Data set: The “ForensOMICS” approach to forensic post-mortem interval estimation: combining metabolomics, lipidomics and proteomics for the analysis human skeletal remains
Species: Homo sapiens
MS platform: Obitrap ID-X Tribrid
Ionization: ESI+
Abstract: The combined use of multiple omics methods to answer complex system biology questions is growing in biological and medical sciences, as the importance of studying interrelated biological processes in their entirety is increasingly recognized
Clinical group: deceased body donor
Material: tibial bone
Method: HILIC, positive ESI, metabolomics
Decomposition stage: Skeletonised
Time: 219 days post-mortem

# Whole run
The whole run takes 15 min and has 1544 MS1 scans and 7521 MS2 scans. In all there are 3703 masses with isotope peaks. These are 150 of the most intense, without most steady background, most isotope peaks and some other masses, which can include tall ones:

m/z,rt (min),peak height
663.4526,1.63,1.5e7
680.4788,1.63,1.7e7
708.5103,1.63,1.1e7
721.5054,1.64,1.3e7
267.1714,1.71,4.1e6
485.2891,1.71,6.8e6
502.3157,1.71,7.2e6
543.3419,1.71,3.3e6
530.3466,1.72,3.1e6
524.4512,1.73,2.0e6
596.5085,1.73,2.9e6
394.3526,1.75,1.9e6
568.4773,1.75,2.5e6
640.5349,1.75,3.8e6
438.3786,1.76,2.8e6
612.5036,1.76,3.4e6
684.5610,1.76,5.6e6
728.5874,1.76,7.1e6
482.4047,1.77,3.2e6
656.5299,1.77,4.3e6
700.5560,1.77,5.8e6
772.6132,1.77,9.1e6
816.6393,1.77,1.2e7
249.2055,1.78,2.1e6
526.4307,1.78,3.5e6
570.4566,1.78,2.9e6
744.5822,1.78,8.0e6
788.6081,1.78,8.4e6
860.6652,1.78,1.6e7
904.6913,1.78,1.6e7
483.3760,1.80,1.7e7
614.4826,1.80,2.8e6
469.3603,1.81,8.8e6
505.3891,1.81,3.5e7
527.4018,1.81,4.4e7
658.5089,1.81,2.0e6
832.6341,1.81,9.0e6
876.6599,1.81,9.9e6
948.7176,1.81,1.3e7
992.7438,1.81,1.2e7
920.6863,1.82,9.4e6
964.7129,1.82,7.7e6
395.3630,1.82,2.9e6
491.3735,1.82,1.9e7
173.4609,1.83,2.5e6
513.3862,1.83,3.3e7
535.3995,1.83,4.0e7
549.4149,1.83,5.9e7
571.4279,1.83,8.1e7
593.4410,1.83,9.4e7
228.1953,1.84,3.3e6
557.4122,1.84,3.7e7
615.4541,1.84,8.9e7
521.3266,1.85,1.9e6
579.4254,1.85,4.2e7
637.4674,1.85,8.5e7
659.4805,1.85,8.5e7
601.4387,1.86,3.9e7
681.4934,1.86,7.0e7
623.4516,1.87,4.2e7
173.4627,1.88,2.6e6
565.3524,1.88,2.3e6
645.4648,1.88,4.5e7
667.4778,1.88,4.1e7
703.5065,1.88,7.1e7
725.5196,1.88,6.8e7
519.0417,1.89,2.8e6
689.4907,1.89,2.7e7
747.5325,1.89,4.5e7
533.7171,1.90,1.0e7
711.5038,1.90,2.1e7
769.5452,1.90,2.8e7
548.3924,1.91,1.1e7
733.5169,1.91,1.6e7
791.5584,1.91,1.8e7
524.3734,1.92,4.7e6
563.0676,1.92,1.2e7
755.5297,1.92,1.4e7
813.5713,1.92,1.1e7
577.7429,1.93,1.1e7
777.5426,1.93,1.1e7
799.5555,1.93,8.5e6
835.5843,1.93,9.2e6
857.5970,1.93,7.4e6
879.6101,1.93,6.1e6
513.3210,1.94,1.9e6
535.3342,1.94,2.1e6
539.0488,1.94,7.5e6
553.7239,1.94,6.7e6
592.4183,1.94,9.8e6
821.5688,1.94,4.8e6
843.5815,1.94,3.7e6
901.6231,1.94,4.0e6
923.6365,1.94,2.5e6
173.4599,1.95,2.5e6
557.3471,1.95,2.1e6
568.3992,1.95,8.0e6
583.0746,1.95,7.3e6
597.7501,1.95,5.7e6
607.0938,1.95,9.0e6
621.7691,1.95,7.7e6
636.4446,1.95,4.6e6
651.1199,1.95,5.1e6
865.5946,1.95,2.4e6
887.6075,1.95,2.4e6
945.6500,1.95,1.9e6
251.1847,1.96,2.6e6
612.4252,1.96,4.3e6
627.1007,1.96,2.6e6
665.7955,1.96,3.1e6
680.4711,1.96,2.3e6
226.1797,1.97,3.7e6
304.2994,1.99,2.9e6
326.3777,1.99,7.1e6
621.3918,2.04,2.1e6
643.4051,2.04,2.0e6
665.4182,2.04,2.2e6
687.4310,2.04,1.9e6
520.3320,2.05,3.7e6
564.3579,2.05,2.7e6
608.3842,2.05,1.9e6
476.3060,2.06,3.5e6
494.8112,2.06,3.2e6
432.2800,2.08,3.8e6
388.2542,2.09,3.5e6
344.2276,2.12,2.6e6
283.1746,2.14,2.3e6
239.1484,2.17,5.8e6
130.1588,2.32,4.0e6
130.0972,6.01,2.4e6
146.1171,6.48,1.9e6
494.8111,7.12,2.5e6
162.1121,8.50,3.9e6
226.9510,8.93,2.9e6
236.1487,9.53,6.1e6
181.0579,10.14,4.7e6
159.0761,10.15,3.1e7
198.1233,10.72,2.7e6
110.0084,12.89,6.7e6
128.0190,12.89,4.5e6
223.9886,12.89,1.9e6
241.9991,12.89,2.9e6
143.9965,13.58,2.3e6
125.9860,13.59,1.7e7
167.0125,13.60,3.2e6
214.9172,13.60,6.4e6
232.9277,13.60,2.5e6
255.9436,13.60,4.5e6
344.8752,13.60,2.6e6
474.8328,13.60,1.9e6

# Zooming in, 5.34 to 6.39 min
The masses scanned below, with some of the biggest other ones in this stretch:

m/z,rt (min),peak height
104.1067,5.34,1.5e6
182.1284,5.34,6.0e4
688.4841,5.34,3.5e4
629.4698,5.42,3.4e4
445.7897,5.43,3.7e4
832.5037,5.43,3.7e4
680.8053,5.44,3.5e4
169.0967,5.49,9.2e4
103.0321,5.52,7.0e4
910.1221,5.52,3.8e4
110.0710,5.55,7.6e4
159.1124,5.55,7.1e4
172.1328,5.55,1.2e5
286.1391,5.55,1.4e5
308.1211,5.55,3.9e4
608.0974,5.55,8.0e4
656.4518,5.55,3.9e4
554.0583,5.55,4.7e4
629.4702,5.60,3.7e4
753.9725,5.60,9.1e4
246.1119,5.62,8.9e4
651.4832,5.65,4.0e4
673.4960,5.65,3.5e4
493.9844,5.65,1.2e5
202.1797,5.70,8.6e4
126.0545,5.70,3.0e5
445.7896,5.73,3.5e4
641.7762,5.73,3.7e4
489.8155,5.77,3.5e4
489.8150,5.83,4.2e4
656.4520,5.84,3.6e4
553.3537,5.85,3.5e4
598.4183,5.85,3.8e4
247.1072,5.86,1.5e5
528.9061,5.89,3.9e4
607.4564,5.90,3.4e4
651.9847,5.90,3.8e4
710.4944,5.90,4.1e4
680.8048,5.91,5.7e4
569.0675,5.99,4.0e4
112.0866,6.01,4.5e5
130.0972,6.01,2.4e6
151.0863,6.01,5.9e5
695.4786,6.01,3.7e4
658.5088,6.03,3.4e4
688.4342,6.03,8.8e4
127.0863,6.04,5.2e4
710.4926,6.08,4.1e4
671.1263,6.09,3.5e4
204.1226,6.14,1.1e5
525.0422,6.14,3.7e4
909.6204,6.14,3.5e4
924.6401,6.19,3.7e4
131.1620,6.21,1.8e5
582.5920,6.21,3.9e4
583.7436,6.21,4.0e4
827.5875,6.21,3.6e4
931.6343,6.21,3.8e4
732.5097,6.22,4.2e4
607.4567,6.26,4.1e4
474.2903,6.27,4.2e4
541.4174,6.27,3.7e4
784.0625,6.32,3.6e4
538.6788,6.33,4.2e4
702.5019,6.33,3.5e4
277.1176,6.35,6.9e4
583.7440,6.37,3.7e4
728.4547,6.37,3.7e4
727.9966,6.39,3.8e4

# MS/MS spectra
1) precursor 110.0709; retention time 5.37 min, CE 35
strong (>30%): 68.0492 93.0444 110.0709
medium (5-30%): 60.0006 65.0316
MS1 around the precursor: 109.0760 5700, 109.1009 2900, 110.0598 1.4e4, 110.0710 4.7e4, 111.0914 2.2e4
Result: Likely formula C5H7N3 ([M+H]+, ion C5H8N3+).
Assigned peaks: m/z 110.0709 C5H8N3+ precursor; m/z 93.0444 C5H5N2+; m/z 68.0492 C4H6N+
Ranked candidates for C5H7N3 [M+H]+: 2-amino-4-methylpyrimidine, Cc1ccnc(N)n1: 10%; 3,4-diaminopyridine, N=c1cc[nH]cc1N: 5%; 2,3-Diaminopyridine, Nc1cccnc1N: 4%; 2,4-diaminopyridine, Nc1ccnc(N)c1: 4%; other: 77%

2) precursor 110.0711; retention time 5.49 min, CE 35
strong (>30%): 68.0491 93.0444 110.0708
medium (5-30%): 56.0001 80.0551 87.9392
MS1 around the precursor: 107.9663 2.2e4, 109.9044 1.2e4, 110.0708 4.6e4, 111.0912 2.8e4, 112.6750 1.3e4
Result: Likely formula C5H7N3 ([M+H]+, ion C5H8N3+).
Assigned peaks: m/z 110.0708 C5H8N3+ precursor; m/z 93.0444 C5H5N2+; m/z 68.0491 C4H6N+
Ranked candidates for C5H7N3 [M+H]+: 2-amino-4-methylpyrimidine, Cc1ccnc(N)n1: 15%; 3,4-diaminopyridine, N=c1cc[nH]cc1N: 6%; 2,3-Diaminopyridine, Nc1cccnc1N: 5%; 2,4-diaminopyridine, Nc1ccnc(N)c1: 4%; other: 70%

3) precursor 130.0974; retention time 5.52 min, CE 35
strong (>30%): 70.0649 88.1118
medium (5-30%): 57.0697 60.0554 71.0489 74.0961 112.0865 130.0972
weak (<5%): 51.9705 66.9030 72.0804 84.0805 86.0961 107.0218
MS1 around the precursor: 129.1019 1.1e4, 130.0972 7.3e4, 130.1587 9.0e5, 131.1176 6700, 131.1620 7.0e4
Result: The ion is C5H12N3O+. A better scan would help confirm this. The spectrum may be mixed.
Assigned peaks: m/z 130.0972 C5H12N3O+ precursor; m/z 112.0865 C5H10N3+; m/z 74.0961 C4H12N+; m/z 71.0489 C4H7O+; m/z 70.0649 C4H8N+; m/z 57.0697 C4H9+
Ranked candidates for C5H11N3O [M+H]+: 4-guanidinobutanal, N=C(N)NCCCC=O: 16%; 2-hydroxypyrrolidine-1-carboximidamide, N=C(N)N1CCCC1O: 12%; other: 72%

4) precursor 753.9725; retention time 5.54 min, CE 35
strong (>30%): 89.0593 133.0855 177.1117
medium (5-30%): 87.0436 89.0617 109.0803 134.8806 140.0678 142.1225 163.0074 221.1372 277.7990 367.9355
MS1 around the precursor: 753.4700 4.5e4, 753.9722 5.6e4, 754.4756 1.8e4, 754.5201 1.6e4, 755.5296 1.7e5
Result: No formula scored well. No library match. The spectrum may be mixed.

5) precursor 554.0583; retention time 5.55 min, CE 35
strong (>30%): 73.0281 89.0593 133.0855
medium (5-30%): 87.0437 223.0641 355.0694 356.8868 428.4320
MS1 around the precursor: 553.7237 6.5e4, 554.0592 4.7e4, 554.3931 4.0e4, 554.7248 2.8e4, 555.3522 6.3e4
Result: No formula scored well. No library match. The spectrum may be mixed.

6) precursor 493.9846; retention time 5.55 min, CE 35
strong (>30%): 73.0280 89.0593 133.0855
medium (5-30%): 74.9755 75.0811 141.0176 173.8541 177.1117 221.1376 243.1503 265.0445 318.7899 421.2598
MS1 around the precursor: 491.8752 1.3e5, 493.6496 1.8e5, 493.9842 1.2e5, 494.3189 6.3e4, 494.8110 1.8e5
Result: No formula scored well. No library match. The spectrum may be mixed.

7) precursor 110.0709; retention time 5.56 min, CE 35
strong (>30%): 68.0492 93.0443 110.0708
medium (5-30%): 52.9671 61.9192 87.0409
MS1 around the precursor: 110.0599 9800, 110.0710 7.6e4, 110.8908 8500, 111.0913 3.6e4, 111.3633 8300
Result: The ion is C5H8N3+.
Assigned peaks: m/z 110.0708 C5H8N3+ precursor; m/z 93.0443 C5H5N2+; m/z 68.0492 C4H6N+

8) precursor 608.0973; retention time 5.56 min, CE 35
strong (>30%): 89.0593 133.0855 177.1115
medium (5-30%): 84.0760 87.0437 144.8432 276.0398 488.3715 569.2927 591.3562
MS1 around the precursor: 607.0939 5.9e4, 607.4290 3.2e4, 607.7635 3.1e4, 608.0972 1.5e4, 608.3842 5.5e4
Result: No formula scored well. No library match. The spectrum may be mixed.

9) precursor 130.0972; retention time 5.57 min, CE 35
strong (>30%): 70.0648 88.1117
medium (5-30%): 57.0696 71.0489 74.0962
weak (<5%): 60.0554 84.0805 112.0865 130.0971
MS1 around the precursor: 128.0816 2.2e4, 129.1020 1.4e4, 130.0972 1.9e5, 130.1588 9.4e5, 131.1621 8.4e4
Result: Likely formula C5H11N3O ([M+H]+, ion C5H12N3O+). The spectrum may be mixed.
Assigned peaks: m/z 130.0971 C5H12N3O+ precursor; m/z 112.0865 C5H10N3+; m/z 74.0962 C4H12N+; m/z 71.0489 C4H7O+; m/z 70.0648 C4H8N+; m/z 57.0696 C4H9+
Ranked candidates for C5H11N3O [M+H]+: 4-guanidinobutanal, N=C(N)NCCCC=O: 30%; 2-hydroxypyrrolidine-1-carboximidamide, N=C(N)N1CCCC1O: 15%; other: 55%

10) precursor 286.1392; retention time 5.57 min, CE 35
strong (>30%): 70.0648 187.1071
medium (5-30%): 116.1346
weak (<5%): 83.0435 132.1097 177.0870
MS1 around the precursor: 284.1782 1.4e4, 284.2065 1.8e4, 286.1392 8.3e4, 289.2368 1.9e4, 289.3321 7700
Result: Tentative composition C12H20N3O5+.
Assigned peaks: m/z 187.1071 C8H15N2O3+; m/z 177.0870 C6H13N2O4+; m/z 70.0648 C4H8N+
Ranked candidates for C12H19N3O5 [M+H]+: Glycyl-prolyl-hydroxyproline, NCC(=O)N1CCCC1C(=O)N1CC(O)CC1C(=O)O: 15%; CC(NC(=O)C1CCCN1C(=O)C(C)NC=O)C(=O)O (in silico): 7%; COC(=O)CNC(=O)C1CCCN1C(=O)CNC(C)=O (in silico): 4%; CC(=O)NC(C)C(=O)N1CCCC1C(=O)NCC(=O)O (in silico): 3%; other: 71%

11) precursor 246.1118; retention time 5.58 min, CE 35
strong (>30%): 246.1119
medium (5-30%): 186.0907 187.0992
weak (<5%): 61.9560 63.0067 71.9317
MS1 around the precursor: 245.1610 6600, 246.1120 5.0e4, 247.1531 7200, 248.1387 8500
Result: The ion is C14H16NO3+.
Assigned peaks: m/z 246.1119 C14H16NO3+ precursor; m/z 187.0992 C12H13NO+•; m/z 186.0907 C12H12NO+; m/z 63.0067 CH3O3+

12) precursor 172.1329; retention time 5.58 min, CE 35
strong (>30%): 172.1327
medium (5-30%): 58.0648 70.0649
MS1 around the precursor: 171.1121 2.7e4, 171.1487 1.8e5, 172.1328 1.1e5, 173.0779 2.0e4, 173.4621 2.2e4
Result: The ion is C9H18NO2+. A better scan would help confirm this.
Assigned peaks: m/z 172.1327 C9H18NO2+ precursor; m/z 70.0649 C4H8N+; m/z 58.0648 C3H8N+
Ranked candidates for C9H18NO2 [M]+: (1,1-dimethylpiperidin-1-ium-4-yl) acetate, CC(=O)OC1CC[N+](C)(C)CC1: 12%; other: 88%

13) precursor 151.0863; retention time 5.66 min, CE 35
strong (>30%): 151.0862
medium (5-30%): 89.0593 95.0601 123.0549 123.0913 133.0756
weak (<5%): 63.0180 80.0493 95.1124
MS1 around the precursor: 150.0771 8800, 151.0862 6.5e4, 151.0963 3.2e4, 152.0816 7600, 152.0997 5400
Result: The ion is C8H11N2O+.
Assigned peaks: m/z 151.0862 C8H11N2O+ precursor; m/z 133.0756 C8H9N2+; m/z 123.0913 C7H11N2+; m/z 123.0549 C6H7N2O+; m/z 95.0601 C5H7N2+; m/z 80.0493 C5H6N+

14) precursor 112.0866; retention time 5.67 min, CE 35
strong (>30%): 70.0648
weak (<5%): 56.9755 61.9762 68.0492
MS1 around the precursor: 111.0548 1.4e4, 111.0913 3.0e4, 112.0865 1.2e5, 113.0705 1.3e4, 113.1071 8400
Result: Comes out with scan 9, and the two masses fit one molecule, C5H11N3O, as [M+H]+ there and [M+H-H2O]+ here. That would make the ion C5H10N3+.
Assigned peaks: m/z 70.0648 C4H8N+

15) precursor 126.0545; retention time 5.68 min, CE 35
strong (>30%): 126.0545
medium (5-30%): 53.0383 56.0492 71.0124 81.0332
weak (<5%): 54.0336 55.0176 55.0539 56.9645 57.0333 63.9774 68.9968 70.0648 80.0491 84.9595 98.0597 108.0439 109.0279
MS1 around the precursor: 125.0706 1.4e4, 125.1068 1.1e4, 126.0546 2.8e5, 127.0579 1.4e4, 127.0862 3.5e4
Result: Likely formula C6H7NO2 ([M+H]+, ion C6H8NO2+).
Assigned peaks: m/z 126.0545 C6H8NO2+ precursor; m/z 109.0279 C6H5O2+; m/z 108.0439 C6H6NO+; m/z 98.0597 C5H8NO+; m/z 81.0332 C5H5O+; m/z 80.0491 C5H6N+; m/z 71.0124 C3H3O2+; m/z 70.0648 C4H8N+; m/z 68.9968 C3HO2+; m/z 57.0333 C3H5O+; m/z 56.0492 C3H6N+; m/z 55.0539 C4H7+; m/z 55.0176 C3H3O+; m/z 54.0336 C3H4N+; m/z 53.0383 C4H5+
Ranked candidates for C6H7NO2 [M+H]+: 2-methyl-4H-1,4-oxazepin-5-one, CC1=CNC(=O)C=CO1: 6%; Cc1occc(=O)c1N (in silico): 4%; Cc1c(N)occc1=O (in silico): 3%; other: 87%

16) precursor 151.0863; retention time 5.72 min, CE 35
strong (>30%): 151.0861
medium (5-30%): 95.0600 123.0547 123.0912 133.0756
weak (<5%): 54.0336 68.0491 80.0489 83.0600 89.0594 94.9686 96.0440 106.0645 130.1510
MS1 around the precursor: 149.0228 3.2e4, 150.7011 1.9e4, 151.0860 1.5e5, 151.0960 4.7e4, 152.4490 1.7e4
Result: The ion is C8H11N2O+.
Assigned peaks: m/z 151.0861 C8H11N2O+ precursor; m/z 133.0756 C8H9N2+; m/z 123.0912 C7H11N2+; m/z 123.0547 C6H7N2O+; m/z 106.0645 C7H8N+; m/z 96.0440 C5H6NO+; m/z 95.0600 C5H7N2+; m/z 83.0600 C4H7N2+; m/z 80.0489 C5H6N+; m/z 68.0491 C4H6N+; m/z 54.0336 C3H4N+

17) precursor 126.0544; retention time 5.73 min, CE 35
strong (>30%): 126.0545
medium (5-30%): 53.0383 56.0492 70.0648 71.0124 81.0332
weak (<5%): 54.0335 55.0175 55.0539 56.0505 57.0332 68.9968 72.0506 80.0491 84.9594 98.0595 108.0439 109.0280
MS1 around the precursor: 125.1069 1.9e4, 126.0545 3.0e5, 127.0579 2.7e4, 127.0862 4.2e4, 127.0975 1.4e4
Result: Likely formula C6H7NO2 ([M+H]+, ion C6H8NO2+).
Assigned peaks: m/z 126.0545 C6H8NO2+ precursor; m/z 109.0280 C6H5O2+; m/z 108.0439 C6H6NO+; m/z 98.0595 C5H8NO+; m/z 81.0332 C5H5O+; m/z 80.0491 C5H6N+; m/z 71.0124 C3H3O2+; m/z 70.0648 C4H8N+; m/z 68.9968 C3HO2+; m/z 57.0332 C3H5O+; m/z 56.0492 C3H6N+; m/z 55.0539 C4H7+; m/z 55.0175 C3H3O+; m/z 54.0335 C3H4N+; m/z 53.0383 C4H5+
Ranked candidates for C6H7NO2 [M+H]+: 2-methyl-4H-1,4-oxazepin-5-one, CC1=CNC(=O)C=CO1: 6%; Cc1occc(=O)c1N (in silico): 4%; Cc1c(N)occc1=O (in silico): 3%; other: 87%

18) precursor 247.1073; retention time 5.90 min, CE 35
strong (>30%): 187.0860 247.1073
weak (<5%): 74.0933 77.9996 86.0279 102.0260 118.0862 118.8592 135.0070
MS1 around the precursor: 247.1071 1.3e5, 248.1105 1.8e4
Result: Tentative composition C13H15N2O3+.
Assigned peaks: m/z 247.1073 C13H15N2O3+ precursor; m/z 187.0860 C11H11N2O+

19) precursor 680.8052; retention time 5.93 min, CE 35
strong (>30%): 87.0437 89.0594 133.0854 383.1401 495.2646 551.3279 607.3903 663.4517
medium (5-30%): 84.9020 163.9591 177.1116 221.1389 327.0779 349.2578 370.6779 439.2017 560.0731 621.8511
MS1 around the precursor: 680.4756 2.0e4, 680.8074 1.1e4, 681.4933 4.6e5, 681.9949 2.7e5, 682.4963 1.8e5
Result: No formula scored well. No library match. The spectrum may be mixed.

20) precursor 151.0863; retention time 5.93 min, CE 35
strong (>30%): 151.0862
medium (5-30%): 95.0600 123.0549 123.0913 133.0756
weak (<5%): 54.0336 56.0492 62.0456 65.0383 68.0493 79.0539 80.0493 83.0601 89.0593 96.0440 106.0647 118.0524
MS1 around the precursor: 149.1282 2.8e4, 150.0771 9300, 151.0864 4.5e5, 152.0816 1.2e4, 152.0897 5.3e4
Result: Likely formula C8H10N2O ([M+H]+, ion C8H11N2O+).
Assigned peaks: m/z 151.0862 C8H11N2O+ precursor; m/z 133.0756 C8H9N2+; m/z 123.0913 C7H11N2+; m/z 123.0549 C6H7N2O+; m/z 106.0647 C7H8N+; m/z 96.0440 C5H6NO+; m/z 95.0600 C5H7N2+; m/z 83.0601 C4H7N2+; m/z 80.0493 C5H6N+; m/z 79.0539 C6H7+; m/z 68.0493 C4H6N+; m/z 65.0383 C5H5+; m/z 56.0492 C3H6N+; m/z 54.0336 C3H4N+
Ranked candidates for C8H10N2O [M+H]+: 7,8-Dihydro-3-methylpyrrolo[1,2-a]pyrimidin-2(6H)-one, Cc1cn2c(nc1=O)CCC2: 13%; other: 87%

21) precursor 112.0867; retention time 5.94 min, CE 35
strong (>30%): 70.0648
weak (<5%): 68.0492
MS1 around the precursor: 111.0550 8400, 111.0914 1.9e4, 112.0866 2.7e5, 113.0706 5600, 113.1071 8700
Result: This mass peaks at the same time as that of scan 9, and the two masses fit one molecule, C5H11N3O, as [M+H]+ there and [M+H-H2O]+ here. So this ion is probably C5H10N3+.
Assigned peaks: m/z 70.0648 C4H8N+
Ranked candidates for C5H9N3 [M+H]+: 2,5-dihydropyrrole-1-carboximidamide, N=C(N)N1CC=CC1: 30%; pyrrolidin-2-ylcyanamide, N#CNC1CCCN1: 17%; other: 53%

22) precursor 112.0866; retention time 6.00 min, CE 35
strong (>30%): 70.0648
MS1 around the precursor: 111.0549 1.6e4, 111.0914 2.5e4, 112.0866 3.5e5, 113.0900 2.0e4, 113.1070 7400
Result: This mass peaks at the same time as that of scan 9, and together they fit one molecule, C5H11N3O, as [M+H]+ there and [M+H-H2O]+ here. That would make the ion C5H10N3+.
Assigned peaks: m/z 70.0648 C4H8N+

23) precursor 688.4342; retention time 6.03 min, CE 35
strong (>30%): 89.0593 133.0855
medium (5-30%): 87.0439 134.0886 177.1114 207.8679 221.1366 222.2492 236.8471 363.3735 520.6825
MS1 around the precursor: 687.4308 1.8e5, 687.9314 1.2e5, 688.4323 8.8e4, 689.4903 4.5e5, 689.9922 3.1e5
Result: No formula scored well. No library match. The spectrum may be mixed.

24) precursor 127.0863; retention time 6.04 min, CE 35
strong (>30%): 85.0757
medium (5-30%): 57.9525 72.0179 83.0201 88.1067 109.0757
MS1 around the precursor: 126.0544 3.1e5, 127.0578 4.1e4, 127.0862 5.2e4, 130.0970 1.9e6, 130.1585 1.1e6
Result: Likely formula C6H10N2O ([M+H]+, ion C6H11N2O+).
Assigned peaks: m/z 109.0757 C6H9N2+; m/z 85.0757 C4H9N2+

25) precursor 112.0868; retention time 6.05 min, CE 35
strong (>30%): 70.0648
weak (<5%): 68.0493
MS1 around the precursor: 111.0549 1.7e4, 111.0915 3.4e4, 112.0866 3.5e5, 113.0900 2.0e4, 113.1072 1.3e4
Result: This mass peaks at the same time as that of scan 9, and the two masses fit one molecule, C5H11N3O, as [M+H]+ there and [M+H-H2O]+ here. The ion is then C5H10N3+.
Assigned peaks: m/z 70.0648 C4H8N+
Ranked candidates for C5H9N3 [M+H]+: 2,5-dihydropyrrole-1-carboximidamide, N=C(N)N1CC=CC1: 30%; pyrrolidin-2-ylcyanamide, N#CNC1CCCN1: 17%; other: 53%

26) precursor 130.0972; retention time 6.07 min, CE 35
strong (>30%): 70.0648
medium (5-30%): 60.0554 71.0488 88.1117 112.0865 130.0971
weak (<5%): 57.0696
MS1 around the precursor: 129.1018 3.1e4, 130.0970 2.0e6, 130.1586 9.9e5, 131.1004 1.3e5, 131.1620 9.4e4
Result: Likely formula C5H11N3O ([M+H]+, ion C5H12N3O+).
Assigned peaks: m/z 130.0971 C5H12N3O+ precursor; m/z 112.0865 C5H10N3+; m/z 71.0488 C4H7O+; m/z 70.0648 C4H8N+
Ranked candidates for C5H11N3O [M+H]+: 4-guanidinobutanal, N=C(N)NCCCC=O: 30%; 2-hydroxypyrrolidine-1-carboximidamide, N=C(N)N1CCCC1O: 15%; other: 55%

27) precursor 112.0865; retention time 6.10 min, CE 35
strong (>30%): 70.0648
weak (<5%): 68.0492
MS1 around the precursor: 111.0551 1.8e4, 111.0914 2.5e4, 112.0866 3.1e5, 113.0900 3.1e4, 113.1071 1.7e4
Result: This mass peaks at the same time as that of scan 9, and together they fit one molecule, C5H11N3O, as [M+H]+ there and [M+H-H2O]+ here. The ion is then C5H10N3+.
Assigned peaks: m/z 70.0648 C4H8N+
Ranked candidates for C5H9N3 [M+H]+: 2,5-dihydropyrrole-1-carboximidamide, N=C(N)N1CC=CC1: 30%; pyrrolidin-2-ylcyanamide, N#CNC1CCCN1: 17%; other: 53%

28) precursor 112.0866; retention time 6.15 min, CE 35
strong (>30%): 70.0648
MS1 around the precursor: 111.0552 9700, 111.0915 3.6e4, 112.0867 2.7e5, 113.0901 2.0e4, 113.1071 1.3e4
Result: This mass peaks at the same time as that of scan 9, and together they fit one molecule, C5H11N3O, as [M+H]+ there and [M+H-H2O]+ here. So this ion is probably C5H10N3+.
Assigned peaks: m/z 70.0648 C4H8N+

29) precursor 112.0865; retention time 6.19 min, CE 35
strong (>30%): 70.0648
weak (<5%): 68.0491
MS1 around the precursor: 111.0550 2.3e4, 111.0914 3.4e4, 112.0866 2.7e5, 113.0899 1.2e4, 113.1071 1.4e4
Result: This mass peaks at the same time as that of scan 9, and together they fit one molecule, C5H11N3O, as [M+H]+ there and [M+H-H2O]+ here. So this ion is probably C5H10N3+.
Assigned peaks: m/z 70.0648 C4H8N+
Ranked candidates for C5H9N3 [M+H]+: 2,5-dihydropyrrole-1-carboximidamide, N=C(N)N1CC=CC1: 30%; pyrrolidin-2-ylcyanamide, N#CNC1CCCN1: 17%; other: 53%

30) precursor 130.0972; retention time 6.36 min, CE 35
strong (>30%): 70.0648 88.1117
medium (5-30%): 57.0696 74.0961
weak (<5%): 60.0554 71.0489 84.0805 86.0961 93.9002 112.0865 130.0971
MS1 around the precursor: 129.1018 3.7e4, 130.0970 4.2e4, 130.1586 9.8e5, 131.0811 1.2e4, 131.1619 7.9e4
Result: Likely formula C5H11N3O ([M+H]+, ion C5H12N3O+). The spectrum may be mixed.

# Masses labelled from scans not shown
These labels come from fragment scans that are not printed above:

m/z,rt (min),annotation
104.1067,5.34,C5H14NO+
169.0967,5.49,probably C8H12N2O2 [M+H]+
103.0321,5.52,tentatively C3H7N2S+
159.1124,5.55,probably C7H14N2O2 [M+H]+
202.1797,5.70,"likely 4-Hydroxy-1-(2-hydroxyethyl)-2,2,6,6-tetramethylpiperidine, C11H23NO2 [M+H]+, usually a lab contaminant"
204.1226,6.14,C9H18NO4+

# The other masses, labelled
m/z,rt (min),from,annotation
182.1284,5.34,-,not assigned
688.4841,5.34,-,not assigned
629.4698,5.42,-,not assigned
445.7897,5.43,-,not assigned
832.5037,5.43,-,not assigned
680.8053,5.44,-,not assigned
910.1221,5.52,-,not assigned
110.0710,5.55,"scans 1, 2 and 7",probably C5H7N3 [M+H]+
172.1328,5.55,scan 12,probably C9H18NO2+
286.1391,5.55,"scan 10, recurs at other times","tentatively C12H20N3O5+ (perhaps background, or a peak's tail)"
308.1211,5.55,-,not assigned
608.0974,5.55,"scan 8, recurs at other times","not assigned (perhaps background, or a peak's tail)"
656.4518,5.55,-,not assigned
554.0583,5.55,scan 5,not assigned
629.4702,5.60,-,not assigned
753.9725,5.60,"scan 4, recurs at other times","not assigned (perhaps background, or a peak's tail)"
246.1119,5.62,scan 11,C14H16NO3+
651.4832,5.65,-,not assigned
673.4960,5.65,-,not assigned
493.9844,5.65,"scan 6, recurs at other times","not assigned (perhaps background, or a peak's tail)"
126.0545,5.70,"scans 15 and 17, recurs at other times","probably C6H7NO2 [M+H]+ (perhaps background, or a peak's tail)"
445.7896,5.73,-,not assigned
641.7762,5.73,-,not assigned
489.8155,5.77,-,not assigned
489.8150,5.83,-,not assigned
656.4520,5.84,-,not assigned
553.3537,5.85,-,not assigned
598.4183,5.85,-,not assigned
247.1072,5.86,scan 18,tentatively C13H15N2O3+
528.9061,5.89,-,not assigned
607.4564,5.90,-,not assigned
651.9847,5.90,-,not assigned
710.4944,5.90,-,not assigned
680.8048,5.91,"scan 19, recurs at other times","not assigned (perhaps background, or a peak's tail)"
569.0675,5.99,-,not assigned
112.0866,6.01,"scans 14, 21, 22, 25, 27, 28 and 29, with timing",probably [M+H-H2O]+ of the molecule that gives 130.0972 (C5H11N3O)
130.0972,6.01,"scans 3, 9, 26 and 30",probably C5H11N3O [M+H]+ (the spectrum may be mixed)
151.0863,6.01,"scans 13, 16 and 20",probably C8H10N2O [M+H]+
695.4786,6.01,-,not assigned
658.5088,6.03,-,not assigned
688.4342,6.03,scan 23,not assigned
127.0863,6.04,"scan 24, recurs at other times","probably C6H10N2O [M+H]+ (perhaps background, or a peak's tail)"
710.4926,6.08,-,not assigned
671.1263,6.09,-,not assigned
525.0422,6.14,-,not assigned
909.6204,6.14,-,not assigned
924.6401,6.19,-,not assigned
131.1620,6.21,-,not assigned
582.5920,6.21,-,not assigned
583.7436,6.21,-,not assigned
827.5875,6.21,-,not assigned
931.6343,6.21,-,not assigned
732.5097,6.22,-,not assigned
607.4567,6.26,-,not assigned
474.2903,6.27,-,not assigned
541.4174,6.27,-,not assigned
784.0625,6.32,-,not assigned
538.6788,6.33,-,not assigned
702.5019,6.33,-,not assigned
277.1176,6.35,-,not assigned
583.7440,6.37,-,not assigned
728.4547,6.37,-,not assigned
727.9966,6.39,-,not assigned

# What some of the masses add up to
- At 6.01 min, 2 masses probably come from one molecule, C5H11N3O: 130.0972 [M+H]+ and 112.0866 [M+H-H2O]+.